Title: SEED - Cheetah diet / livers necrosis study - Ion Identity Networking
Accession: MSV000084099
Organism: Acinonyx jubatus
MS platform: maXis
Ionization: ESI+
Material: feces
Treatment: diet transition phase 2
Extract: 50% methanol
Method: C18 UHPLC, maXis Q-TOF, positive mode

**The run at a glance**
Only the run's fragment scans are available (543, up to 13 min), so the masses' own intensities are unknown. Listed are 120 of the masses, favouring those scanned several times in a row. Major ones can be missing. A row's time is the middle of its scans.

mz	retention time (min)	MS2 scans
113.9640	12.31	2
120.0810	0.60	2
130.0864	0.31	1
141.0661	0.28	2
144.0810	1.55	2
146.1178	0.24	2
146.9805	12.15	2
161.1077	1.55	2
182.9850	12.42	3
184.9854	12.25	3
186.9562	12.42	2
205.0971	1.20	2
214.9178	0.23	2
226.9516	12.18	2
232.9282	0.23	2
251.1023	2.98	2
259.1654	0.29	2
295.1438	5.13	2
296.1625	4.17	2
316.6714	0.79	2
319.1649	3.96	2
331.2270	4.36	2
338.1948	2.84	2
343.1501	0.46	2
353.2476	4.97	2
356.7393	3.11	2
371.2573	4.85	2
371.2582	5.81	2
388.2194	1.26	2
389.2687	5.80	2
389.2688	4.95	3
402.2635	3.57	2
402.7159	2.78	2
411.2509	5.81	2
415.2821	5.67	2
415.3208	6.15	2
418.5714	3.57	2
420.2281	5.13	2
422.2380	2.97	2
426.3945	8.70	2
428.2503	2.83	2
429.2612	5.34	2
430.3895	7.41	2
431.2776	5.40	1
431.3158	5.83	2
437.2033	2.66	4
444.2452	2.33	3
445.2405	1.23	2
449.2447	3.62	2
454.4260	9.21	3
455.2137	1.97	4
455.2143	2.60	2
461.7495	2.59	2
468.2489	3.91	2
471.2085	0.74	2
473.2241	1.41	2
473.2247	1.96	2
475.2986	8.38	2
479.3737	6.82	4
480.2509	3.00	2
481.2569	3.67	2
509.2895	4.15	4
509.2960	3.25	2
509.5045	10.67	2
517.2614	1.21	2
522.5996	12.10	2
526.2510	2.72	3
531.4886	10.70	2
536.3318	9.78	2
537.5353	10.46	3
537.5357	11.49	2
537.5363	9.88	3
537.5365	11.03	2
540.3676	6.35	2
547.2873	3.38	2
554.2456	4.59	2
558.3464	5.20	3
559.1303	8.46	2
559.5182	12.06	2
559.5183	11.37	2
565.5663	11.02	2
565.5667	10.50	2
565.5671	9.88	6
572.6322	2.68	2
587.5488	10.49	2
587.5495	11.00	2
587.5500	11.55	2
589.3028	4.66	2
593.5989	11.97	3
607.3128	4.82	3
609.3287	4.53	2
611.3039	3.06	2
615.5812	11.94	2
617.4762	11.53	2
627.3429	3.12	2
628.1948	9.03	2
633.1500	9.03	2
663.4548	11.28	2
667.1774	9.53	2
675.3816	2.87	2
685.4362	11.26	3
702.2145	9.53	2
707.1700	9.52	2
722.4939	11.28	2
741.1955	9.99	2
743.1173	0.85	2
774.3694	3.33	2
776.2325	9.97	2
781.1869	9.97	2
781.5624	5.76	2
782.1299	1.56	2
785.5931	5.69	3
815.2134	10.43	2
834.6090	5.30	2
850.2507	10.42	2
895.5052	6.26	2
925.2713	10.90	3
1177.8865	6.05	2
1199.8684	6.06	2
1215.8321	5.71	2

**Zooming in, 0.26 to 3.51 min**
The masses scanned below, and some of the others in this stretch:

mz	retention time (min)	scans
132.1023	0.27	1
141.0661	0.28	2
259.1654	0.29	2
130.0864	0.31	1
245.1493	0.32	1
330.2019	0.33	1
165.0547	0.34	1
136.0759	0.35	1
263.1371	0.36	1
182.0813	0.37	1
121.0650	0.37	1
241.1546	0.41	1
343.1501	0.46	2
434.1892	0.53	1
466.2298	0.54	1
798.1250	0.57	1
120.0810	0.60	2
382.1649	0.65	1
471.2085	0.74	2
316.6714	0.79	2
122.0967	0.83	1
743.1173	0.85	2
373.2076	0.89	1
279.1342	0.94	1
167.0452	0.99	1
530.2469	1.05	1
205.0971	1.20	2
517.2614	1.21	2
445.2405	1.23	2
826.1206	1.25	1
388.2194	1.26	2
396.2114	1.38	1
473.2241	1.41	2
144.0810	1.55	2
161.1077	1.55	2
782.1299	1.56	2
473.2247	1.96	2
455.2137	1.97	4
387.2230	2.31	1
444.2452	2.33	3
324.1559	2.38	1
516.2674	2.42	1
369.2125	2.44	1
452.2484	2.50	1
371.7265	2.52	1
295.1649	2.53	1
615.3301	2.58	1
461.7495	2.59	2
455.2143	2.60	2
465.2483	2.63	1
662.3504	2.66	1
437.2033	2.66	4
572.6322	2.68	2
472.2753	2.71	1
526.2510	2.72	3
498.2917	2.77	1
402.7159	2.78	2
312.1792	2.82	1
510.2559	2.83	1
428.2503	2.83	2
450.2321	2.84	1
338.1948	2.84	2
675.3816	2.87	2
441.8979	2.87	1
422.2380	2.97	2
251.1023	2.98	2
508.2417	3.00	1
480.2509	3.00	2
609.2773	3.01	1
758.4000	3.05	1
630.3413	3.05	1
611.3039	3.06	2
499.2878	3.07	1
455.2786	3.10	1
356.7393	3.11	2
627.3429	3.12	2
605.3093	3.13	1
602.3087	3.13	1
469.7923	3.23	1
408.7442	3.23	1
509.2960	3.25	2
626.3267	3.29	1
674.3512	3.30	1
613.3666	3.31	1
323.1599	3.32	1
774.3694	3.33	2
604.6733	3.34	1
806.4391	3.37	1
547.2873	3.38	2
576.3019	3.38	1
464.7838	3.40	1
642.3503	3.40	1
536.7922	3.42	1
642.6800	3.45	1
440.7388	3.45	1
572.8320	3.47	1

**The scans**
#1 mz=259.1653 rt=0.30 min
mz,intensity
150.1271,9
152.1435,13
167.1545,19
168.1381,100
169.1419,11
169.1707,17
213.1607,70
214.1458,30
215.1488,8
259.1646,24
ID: Ion C12H23N2O4+, likely [M+H]+ of C12H22N2O4; structure open.
Annotated peaks: 150.1271 C10H16N+; 152.1435 C10H18N+; 167.1545 C10H19N2+ (C2H4O4 lost); 168.1381 C10H18NO+ (C2H5NO3 lost); 169.1707 C10H21N2+ (C2H2O4 lost); 213.1607 C11H21N2O2+ (CH2O2 lost); 259.1646 C12H23N2O4+ (precursor)

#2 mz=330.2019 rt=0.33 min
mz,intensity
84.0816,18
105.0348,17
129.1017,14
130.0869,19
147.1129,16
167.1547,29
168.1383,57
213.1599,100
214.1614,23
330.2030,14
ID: Tentative composition C15H28N3O5+.
Annotated peaks: 84.0816 C5H10N+; 129.1017 C6H13N2O+; 130.0869 C6H12NO2+; 147.1129 C6H15N2O2+; 167.1547 C10H19N2+; 168.1383 C10H18NO+; 213.1599 C11H21N2O2+; 330.2030 C15H28N3O5+ (precursor)

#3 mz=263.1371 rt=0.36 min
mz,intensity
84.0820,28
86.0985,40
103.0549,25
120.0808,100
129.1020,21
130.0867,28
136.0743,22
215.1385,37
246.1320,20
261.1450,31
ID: Tentative composition C12H20N2NaO3+. This ion alone may not settle the call.
Annotated peaks: 103.0549 C8H7+; 120.0808 C8H10N+; 129.1020 C6H13N2O+; 130.0867 C6H12NO2+; 136.0743 C6H11NNaO+; 215.1385 C10H19N2O3+ (C2HNa lost)

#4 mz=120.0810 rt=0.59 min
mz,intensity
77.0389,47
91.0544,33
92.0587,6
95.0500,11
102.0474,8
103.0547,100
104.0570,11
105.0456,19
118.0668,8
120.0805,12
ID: Ion formula C8H10N+; adduct and structure open.
Annotated peaks: 77.0389 C6H5+ (C2H5N lost); 91.0544 C7H7+ (CH3N lost); 103.0547 C8H7+ (NH3 lost); 120.0805 C8H10N+ (precursor)

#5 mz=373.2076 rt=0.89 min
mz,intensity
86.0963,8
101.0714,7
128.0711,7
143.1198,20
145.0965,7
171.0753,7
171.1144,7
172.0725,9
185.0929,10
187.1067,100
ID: Tentative composition C16H29N4O6+.

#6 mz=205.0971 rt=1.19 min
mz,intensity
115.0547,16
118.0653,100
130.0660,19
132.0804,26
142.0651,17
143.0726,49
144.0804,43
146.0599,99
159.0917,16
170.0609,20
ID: Tryptophan, C11H12N2O2, [M+H]+, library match (level 2). SMILES NC(Cc1c[nH]c2ccccc12)C(=O)O.
Annotated peaks: 115.0547 C9H7+ (C2H6N2O2 lost); 118.0653 C8H8N+ from *c1c[nH]c2ccccc12; 130.0660 C9H8N+ indolylmethyl (quinolinium); 132.0804 C9H10N+ from *Cc1c[nH]c2ccccc12; 142.0651 C10H8N+ (CH5NO2 lost); 143.0726 C10H9N+•; 144.0804 C10H10N+ (CH3NO2 lost); 146.0599 C9H8NO+ (C2H5NO lost); 159.0917 C10H11N2+ tryptophan immonium; 170.0609 C11H8NO+ (H2O + NH3 lost)

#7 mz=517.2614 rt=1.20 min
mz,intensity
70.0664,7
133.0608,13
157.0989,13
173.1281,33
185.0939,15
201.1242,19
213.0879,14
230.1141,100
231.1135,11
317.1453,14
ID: Ion C21H37N6O9+, likely [M+H]+ of C21H36N6O9; structure open.
Annotated peaks: 133.0608 C4H9N2O3+; 173.1281 C8H17N2O2+; 201.1242 C9H17N2O3+; 230.1141 C9H16N3O4+; 231.1135 C13H15N2O2+; 317.1453 C12H21N4O6+

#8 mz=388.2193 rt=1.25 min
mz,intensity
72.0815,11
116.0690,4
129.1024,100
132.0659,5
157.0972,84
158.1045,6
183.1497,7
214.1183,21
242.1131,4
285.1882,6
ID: Ion C16H30N5O6+, likely [M+H]+ of C16H29N5O6; structure open.
Annotated peaks: 72.0815 C4H10N+; 129.1024 C6H13N2O+; 132.0659 C5H10NO3+; 157.0972 C7H13N2O2+; 158.1045 C5H12N5O+; 183.1497 C10H19N2O+; 214.1183 C9H16N3O3+; 242.1131 C10H16N3O4+

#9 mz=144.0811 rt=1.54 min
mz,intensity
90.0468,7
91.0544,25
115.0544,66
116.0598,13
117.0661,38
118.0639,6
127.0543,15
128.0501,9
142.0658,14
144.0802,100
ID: Ion formula C10H10N+; adduct and structure open.
Annotated peaks: 90.0468 C7H6+•; 91.0544 C7H7+ (C3H3N lost); 115.0544 C9H7+ (CH3N lost); 127.0543 C10H7+ (NH3 lost); 128.0501 C9H6N+ (CH4 lost); 144.0802 C10H10N+ (precursor)

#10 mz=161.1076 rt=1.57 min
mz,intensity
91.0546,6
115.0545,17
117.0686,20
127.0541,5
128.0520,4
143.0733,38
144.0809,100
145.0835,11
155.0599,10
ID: [M+H]+ of C10H12N2, probably Tryptamine, NCCc1c[nH]c2ccccc12.
Annotated peaks: 91.0546 C7H7+ (C3H6N2 lost); 115.0545 C9H7+ (CH6N2 lost); 143.0733 C10H9N+•; 144.0809 C10H10N+ (NH3 lost)
Ranked candidates for C10H12N2 [M+H]+: Tryptamine, NCCc1c[nH]c2ccccc12: 83%; none of these: 17%

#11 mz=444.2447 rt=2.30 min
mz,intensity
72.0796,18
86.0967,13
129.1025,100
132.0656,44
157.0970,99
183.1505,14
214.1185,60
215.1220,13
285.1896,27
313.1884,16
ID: Ion C19H34N5O7+, likely [M+H]+ of C19H33N5O7; structure open. Likely class: Carboxylic acids and derivatives.
Annotated peaks: 86.0967 C5H12N+; 129.1025 C6H13N2O+; 132.0656 C5H10NO3+; 157.0970 C7H13N2O2+; 214.1185 C9H16N3O3+; 313.1884 C14H25N4O4+
Ranked candidates for C19H33N5O7 [M+H]+: CC(C)C(NC(=O)CN)C(=O)NCC(=O)NC(C(=O)N1CC(O)CC1C(=O)O)C(C)C (in silico): 18%; none of these: 82%

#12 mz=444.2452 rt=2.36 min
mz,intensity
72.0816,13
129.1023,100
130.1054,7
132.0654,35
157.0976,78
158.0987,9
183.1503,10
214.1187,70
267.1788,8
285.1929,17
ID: Ion C19H34N5O7+, likely [M+H]+ of C19H33N5O7; structure open. Likely class: Carboxylic acids and derivatives.
Annotated peaks: 72.0816 C4H10N+; 129.1023 C6H13N2O+; 132.0654 C5H10NO3+; 157.0976 C7H13N2O2+; 183.1503 C10H19N2O+; 214.1187 C9H16N3O3+; 285.1929 C13H25N4O3+
Ranked candidates for C19H33N5O7 [M+H]+: CC(C)C(NC(=O)CN)C(=O)NCC(=O)NC(C(=O)N1CC(O)CC1C(=O)O)C(C)C (in silico): 18%; none of these: 82%

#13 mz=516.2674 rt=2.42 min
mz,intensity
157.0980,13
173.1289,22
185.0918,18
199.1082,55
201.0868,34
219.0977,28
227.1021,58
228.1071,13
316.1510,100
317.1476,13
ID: Fragments with one fitting formula: 173.1289 C8H17N2O2+, 157.0980 C7H13N2O2+. No formula scored well. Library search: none.

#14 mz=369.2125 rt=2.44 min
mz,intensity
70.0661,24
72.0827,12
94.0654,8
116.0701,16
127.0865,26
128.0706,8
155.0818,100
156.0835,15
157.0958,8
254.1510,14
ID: Ion C17H29N4O5+, likely [M+H]+ of C17H28N4O5; structure open. Likely class: Polypeptides.
Annotated peaks: 70.0661 C4H8N+; 94.0654 C6H8N+; 116.0701 C5H10NO2+; 127.0865 C6H11N2O+; 128.0706 C6H10NO2+; 155.0818 C7H11N2O2+; 254.1510 C12H20N3O3+
Ranked candidates for C17H28N4O5 [M+H]+: CC(C)C(NC(=O)C1CCCN1C(=O)CN)C(=O)N1CCCC1C(=O)O (in silico): 8%; CC(C)C(NC(=O)CNC(=O)C1CCCN1)C(=O)N1CCCC1C(=O)O (in silico): 7%; none of these: 85%

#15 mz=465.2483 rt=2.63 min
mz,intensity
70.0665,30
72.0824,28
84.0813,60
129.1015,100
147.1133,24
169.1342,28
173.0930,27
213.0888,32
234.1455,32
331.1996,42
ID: Fragments with one fitting formula: 169.1342 C9H17N2O+, 147.1133 C6H15N2O2+, 84.0813 C5H10N+. Often a marker: 84.0813 (lysine or pipecolate immonium); isomers are possible. No formula scored well. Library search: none.

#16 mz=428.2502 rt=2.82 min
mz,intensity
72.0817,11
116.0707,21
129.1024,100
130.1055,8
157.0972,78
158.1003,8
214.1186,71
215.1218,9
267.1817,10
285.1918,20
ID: Tentatively CC(C)C(NC(=O)CN)C(=O)NCC(=O)NC(C(=O)N1CCCC1C(=O)O)C(C)C or a related isomer (C19H33N5O6, [M+H]+).
Annotated peaks: 72.0817 C4H10N+; 116.0707 C5H10NO2+; 129.1024 C6H13N2O+; 157.0972 C7H13N2O2+; 214.1186 C9H16N3O3+; 285.1918 C13H25N4O3+

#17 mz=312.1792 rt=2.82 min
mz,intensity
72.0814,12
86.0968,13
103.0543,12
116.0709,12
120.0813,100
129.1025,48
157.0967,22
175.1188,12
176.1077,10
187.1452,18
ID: Fragments with one fitting formula: 129.1025 C6H13N2O+, 120.0813 C8H10N+, 116.0709 C5H10NO2+, 103.0543 C8H7+, 86.0968 C5H12N+, 72.0814 C4H10N+. Often a marker: 120.0813 (phenylalanine immonium); isomers are possible. No formula scored well. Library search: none.

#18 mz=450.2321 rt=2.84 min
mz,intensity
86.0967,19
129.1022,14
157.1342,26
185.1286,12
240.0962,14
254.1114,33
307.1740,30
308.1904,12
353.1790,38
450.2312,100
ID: Elutes with scan 16, and together they fit one molecule, C19H33N5O6, as [M+H]+ there and [M+Na]+ here. Going by this scan only: Fragments with one fitting formula: 157.1342 C8H17N2O+, 129.1022 C6H13N2O+, 86.0967 C5H12N+. Often a marker: 86.0967 (leucine or isoleucine immonium); isomers are possible. No formula scored well. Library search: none.

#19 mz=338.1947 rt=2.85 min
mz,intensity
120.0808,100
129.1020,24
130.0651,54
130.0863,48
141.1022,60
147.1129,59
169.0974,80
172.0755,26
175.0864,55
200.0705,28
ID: Fragments with one fitting formula: 147.1129 C6H15N2O2+, 141.1022 C7H13N2O+, 130.0863 C6H12NO2+, 130.0651 C9H8N+, 120.0808 C8H10N+. Often a marker: 130.0651 (indole methylene), 120.0808 (phenylalanine immonium); isomers are possible. No formula scored well. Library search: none.

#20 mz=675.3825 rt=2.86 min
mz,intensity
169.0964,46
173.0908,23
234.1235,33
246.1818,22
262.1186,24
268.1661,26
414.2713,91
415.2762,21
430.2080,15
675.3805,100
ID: Ion C32H51N8O8+, likely [M+H]+ of C32H50N8O8; structure open.
Annotated peaks: 169.0964 C6H11N5O+•; 234.1235 C12H16N3O2+; 246.1818 C11H24N3O3+; 262.1186 C13H16N3O3+; 268.1661 C13H22N3O3+; 414.2713 C19H36N5O5+; 675.3805 C32H51N8O8+ (precursor)
Ranked candidates for C32H50N8O8 [M+H]+: CC(NC(=O)C1CCCN1C(=O)C(Cc1ccccc1)NC(=O)C(N)CC(N)=O)C(=O)NC(C(=O)NC(CCCCN)C(=O)O)C(C)C (in silico): 22%; none of these: 78%

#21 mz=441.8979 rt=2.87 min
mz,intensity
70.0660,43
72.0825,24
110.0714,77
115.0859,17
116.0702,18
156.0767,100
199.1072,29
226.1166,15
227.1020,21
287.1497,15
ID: Fragments with one fitting formula: 156.0767 C6H10N3O2+, 116.0702 C5H10NO2+, 110.0714 C5H8N3+. Often a marker: 110.0714 (histidine immonium); isomers are possible. No formula scored well. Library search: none.

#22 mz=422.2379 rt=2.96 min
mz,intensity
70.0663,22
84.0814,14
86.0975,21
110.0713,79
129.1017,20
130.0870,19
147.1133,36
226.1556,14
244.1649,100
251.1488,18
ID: Fragments with one fitting formula: 147.1133 C6H15N2O2+, 130.0870 C6H12NO2+, 110.0713 C5H8N3+, 84.0814 C5H10N+. Often a marker: 110.0713 (histidine immonium); isomers are possible. No formula scored well. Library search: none.

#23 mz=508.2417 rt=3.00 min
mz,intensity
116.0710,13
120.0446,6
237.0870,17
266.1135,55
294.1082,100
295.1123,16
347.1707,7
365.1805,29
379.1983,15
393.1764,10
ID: Mass differences fit C5H7NO3 to 379.1983. Fragments with one fitting formula: 116.0710 C5H10NO2+. No formula scored well. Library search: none.

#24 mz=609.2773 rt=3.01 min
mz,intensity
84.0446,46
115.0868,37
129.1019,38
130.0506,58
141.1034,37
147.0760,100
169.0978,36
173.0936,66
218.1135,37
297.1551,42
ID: Fragments with one fitting formula: 169.0978 C8H13N2O2+, 147.0760 C5H11N2O3+, 130.0506 C5H8NO3+, 115.0868 C5H11N2O+, 84.0446 C4H6NO+. Often a marker: 84.0446 (glutamate or glutamine fragment); isomers are possible. No formula scored well. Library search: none.

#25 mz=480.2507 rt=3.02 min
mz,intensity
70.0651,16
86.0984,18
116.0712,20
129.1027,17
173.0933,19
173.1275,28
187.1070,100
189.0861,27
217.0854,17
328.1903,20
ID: Fragments with one fitting formula: 129.1027 C6H13N2O+, 116.0712 C5H10NO2+, 70.0651 C4H8N+. Often a marker: 70.0651 (proline immonium); isomers are possible. No formula scored well. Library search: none.

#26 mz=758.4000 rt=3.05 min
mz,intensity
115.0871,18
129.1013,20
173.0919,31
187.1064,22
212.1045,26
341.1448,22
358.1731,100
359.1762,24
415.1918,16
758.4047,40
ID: Fragments with one fitting formula: 173.0919 C7H13N2O3+, 115.0871 C5H11N2O+. No formula scored well. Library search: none.

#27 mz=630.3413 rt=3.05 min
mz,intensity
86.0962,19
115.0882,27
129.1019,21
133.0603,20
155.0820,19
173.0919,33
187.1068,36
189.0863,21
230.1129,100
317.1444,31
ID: Fragments with one fitting formula: 173.0919 C7H13N2O3+, 155.0820 C7H11N2O2+, 86.0962 C5H12N+. Often a marker: 86.0962 (leucine or isoleucine immonium); isomers are possible. No formula scored well. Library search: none.

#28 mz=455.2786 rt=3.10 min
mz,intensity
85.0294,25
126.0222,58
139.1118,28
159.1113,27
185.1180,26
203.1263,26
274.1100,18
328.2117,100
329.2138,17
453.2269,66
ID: Fragments with one fitting formula: 139.1118 C9H15O+. No formula scored well. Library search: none.

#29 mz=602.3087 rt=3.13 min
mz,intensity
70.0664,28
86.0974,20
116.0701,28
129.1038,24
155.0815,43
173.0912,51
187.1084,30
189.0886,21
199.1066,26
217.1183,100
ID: Fragments with one fitting formula: 155.0815 C7H11N2O2+. No formula scored well. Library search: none.

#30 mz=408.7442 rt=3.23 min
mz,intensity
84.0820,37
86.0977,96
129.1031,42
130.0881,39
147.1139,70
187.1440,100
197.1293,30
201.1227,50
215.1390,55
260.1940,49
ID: Fragments with one fitting formula: 129.1031 C6H13N2O+. No formula scored well. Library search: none.

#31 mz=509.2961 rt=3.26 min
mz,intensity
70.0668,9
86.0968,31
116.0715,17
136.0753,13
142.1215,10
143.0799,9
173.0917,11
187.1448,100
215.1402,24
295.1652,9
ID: Ion C25H41N4O7+, likely [M+H]+ of C25H40N4O7; structure open. Likely class: Polypeptides.
Annotated peaks: 86.0968 C5H12N+; 116.0715 C5H10NO2+; 136.0753 C8H10NO+; 173.0917 C7H13N2O3+; 187.1448 C9H19N2O2+; 215.1402 C10H19N2O3+; 295.1652 C15H23N2O4+
Ranked candidates for C25H40N4O7 [M+H]+: CCC(C)C(NC(=O)C(N)C(C)O)C(=O)NC(CC(C)C)C(=O)NC(Cc1ccc(O)cc1)C(=O)O (in silico): 7%; CC(C)CC(NC(=O)C(CC(C)C)NC(=O)C(N)C(C)O)C(=O)NC(Cc1ccc(O)cc1)C(=O)O (in silico): 4%; none of these: 89%

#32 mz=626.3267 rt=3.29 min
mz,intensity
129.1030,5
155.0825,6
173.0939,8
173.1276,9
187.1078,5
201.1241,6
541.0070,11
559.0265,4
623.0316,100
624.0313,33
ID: Tentative composition C31H44N7O7+. Much of the strong signal is not assigned to this ion.

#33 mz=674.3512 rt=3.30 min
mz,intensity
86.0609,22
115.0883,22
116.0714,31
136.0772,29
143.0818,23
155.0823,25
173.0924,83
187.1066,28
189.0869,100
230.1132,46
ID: Fragments with one fitting formula: 173.0924 C7H13N2O3+, 155.0823 C7H11N2O2+, 143.0818 C6H11N2O2+, 116.0714 C5H10NO2+. No formula scored well. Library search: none.

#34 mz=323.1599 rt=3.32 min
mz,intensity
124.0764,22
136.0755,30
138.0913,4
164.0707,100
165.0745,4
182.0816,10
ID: Tentative composition C16H23N2O5+.
Annotated peaks: 124.0764 C7H10NO+; 136.0755 C8H10NO+; 164.0707 C9H10NO2+; 182.0816 C9H12NO3+

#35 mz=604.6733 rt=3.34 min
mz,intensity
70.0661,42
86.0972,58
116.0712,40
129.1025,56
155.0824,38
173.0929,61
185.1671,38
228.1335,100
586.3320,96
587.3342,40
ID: Fragments with one fitting formula: 129.1025 C6H13N2O+, 116.0712 C5H10NO2+, 86.0972 C5H12N+. Often a marker: 86.0972 (leucine or isoleucine immonium); isomers are possible. No formula scored well. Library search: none.

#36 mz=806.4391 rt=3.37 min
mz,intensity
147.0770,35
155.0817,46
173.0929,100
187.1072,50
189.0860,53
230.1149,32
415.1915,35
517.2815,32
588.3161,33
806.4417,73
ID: Tentative composition C37H60N9O11+. A better scan would help confirm this.
Annotated peaks: 147.0770 C5H11N2O3+; 155.0817 C7H11N2O2+; 173.0929 C7H13N2O3+; 187.1072 C8H15N2O3+; 230.1149 C10H12N7+; 806.4417 C37H60N9O11+ (precursor)

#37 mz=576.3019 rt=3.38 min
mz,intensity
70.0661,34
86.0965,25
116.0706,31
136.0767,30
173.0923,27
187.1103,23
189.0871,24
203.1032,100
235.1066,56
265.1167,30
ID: Fragments with one fitting formula: 173.0923 C7H13N2O3+, 116.0706 C5H10NO2+, 86.0965 C5H12N+. Often a marker: 86.0965 (leucine or isoleucine immonium); isomers are possible. No formula scored well. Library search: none.

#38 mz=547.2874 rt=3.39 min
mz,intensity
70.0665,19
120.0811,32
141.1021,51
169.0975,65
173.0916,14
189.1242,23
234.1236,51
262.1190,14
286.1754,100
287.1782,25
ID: Ion C26H39N6O7+, likely [M+H]+ of C26H38N6O7; structure open.
Annotated peaks: 120.0811 C8H10N+; 141.1021 C7H13N2O+; 169.0975 C8H13N2O2+; 173.0916 C7H13N2O3+; 189.1242 C8H17N2O3+; 234.1236 C12H16N3O2+; 262.1190 C13H16N3O3+
Ranked candidates for C26H38N6O7 [M+H]+: CC(NC(=O)C1CCCN1C(=O)C(Cc1ccccc1)NC(=O)C(N)CC(N)=O)C(=O)NC(C(=O)O)C(C)C (in silico): 23%; none of these: 77%

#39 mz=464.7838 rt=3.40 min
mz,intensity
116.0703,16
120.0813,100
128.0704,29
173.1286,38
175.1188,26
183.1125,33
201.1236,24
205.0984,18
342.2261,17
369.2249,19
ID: Fragments with one fitting formula: 173.1286 C8H17N2O2+, 120.0813 C8H10N+, 116.0703 C5H10NO2+. Often a marker: 120.0813 (phenylalanine immonium); isomers are possible. No formula scored well. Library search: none.

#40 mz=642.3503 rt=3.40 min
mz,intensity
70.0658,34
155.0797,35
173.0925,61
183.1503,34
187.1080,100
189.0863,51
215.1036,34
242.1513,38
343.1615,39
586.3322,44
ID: Fragments with one fitting formula: 173.0925 C7H13N2O3+, 70.0658 C4H8N+. Often a marker: 70.0658 (proline immonium); isomers are possible. No formula scored well. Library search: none.

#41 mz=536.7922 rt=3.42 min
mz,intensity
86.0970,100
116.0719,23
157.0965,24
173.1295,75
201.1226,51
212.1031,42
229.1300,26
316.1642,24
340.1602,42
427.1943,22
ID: Fragments with one fitting formula: 86.0970 C5H12N+. Often a marker: 86.0970 (leucine or isoleucine immonium); isomers are possible. No formula scored well. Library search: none.

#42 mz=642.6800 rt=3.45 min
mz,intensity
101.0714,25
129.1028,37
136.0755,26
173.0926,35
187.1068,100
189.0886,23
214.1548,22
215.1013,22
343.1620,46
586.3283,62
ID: Fragments with one fitting formula: 173.0926 C7H13N2O3+, 129.1028 C6H13N2O+, 101.0714 C4H9N2O+. No formula scored well. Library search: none.

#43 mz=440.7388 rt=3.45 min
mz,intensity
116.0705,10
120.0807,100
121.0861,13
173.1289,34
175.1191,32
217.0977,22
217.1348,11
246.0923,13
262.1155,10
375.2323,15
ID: Fragments with one fitting formula: 173.1289 C8H17N2O2+, 120.0807 C8H10N+, 116.0705 C5H10NO2+. Often a marker: 120.0807 (phenylalanine immonium); isomers are possible. No formula scored well. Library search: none.

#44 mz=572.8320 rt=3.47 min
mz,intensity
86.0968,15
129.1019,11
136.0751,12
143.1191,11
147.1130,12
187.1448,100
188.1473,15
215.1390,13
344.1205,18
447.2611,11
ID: Fragments with one fitting formula: 147.1130 C6H15N2O2+, 86.0968 C5H12N+. No formula scored well. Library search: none.

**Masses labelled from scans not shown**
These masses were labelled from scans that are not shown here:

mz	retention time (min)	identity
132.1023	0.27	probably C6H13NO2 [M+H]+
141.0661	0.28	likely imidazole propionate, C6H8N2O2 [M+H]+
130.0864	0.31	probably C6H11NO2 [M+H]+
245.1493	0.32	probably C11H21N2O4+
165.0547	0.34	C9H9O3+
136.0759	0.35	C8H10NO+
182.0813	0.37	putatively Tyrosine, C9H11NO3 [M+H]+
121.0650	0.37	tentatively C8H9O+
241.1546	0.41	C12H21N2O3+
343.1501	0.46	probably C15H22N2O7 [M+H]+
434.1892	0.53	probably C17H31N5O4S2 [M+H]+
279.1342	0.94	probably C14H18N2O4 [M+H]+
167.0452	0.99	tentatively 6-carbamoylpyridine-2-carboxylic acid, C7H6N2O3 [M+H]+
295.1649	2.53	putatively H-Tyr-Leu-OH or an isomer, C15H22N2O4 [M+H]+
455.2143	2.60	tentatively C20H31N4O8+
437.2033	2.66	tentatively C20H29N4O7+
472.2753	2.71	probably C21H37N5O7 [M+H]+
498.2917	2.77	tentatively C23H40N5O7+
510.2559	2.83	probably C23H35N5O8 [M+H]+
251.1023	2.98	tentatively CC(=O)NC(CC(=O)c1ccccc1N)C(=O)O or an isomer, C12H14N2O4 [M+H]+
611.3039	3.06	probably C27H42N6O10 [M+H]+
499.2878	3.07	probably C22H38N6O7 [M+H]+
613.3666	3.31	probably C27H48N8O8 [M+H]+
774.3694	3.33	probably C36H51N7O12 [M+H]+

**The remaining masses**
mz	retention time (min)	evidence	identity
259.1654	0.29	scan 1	probably C12H22N2O4 [M+H]+
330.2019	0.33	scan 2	tentatively C15H28N3O5+
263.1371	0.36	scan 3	tentatively C12H20N2NaO3+
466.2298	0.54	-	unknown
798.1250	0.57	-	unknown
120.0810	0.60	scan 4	C8H10N+
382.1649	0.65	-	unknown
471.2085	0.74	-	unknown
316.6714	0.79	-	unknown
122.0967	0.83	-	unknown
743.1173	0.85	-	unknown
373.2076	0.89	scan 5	tentatively C16H29N4O6+
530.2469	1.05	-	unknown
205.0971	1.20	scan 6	putatively Tryptophan, C11H12N2O2 [M+H]+
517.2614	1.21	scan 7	probably C21H36N6O9 [M+H]+
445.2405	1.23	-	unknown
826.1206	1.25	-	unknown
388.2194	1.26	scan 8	probably C16H29N5O6 [M+H]+
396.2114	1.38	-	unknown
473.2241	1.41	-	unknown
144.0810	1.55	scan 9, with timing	probably [M+H-NH3]+ of the molecule that gives 161.1077 (likely Tryptamine)
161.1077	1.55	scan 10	likely Tryptamine, C10H12N2 [M+H]+
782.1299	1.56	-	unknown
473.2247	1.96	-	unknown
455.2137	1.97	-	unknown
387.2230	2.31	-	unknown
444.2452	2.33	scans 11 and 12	probably C19H33N5O7 [M+H]+
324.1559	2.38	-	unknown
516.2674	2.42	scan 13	unknown
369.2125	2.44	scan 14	probably C17H28N4O5 [M+H]+
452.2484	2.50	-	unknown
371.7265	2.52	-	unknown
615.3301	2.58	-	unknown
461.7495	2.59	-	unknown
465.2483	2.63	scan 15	unknown
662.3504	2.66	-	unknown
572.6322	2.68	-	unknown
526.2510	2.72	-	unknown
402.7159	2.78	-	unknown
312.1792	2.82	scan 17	unknown
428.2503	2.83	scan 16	tentatively CC(C)C(NC(=O)CN)C(=O)NCC(=O)NC(C(=O)N1CCCC1C(=O)O)C(C)C or an isomer, C19H33N5O6 [M+H]+
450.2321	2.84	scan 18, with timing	probably [M+Na]+ of the molecule that gives 428.2503 (C19H33N5O6)
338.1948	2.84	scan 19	unknown
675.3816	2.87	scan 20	probably C32H50N8O8 [M+H]+
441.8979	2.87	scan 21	unknown
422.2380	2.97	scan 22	unknown
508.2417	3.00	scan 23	unknown
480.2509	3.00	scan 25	unknown
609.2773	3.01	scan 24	unknown
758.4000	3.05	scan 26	unknown
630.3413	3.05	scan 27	unknown
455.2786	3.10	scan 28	unknown
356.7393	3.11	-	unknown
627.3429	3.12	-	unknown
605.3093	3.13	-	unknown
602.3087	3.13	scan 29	unknown
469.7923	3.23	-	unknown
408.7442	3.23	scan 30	unknown
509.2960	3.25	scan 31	probably C25H40N4O7 [M+H]+
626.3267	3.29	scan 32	tentatively C31H44N7O7+ (the spectrum may be mixed)
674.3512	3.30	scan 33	unknown
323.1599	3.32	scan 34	tentatively C16H23N2O5+
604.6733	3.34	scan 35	unknown
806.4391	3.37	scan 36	tentatively C37H60N9O11+
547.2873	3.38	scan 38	probably C26H38N6O7 [M+H]+
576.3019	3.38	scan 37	unknown
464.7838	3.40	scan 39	unknown
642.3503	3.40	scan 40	unknown
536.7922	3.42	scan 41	unknown
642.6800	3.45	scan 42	unknown
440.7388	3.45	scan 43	unknown
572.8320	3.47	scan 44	unknown

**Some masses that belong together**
- At 1.55 min, 2 masses probably come from one molecule, likely Tryptamine (C10H12N2): 161.1077 [M+H]+ and 144.0810 [M+H-NH3]+.
- At 2.83 min, 2 masses probably come from one molecule, tentatively CC(C)C(NC(=O)CN)C(=O)NCC(=O)NC(C(=O)N1CCCC1C(=O)O)C(C)C or an isomer (C19H33N5O6): 428.2503 [M+H]+ and 450.2321 [M+Na]+.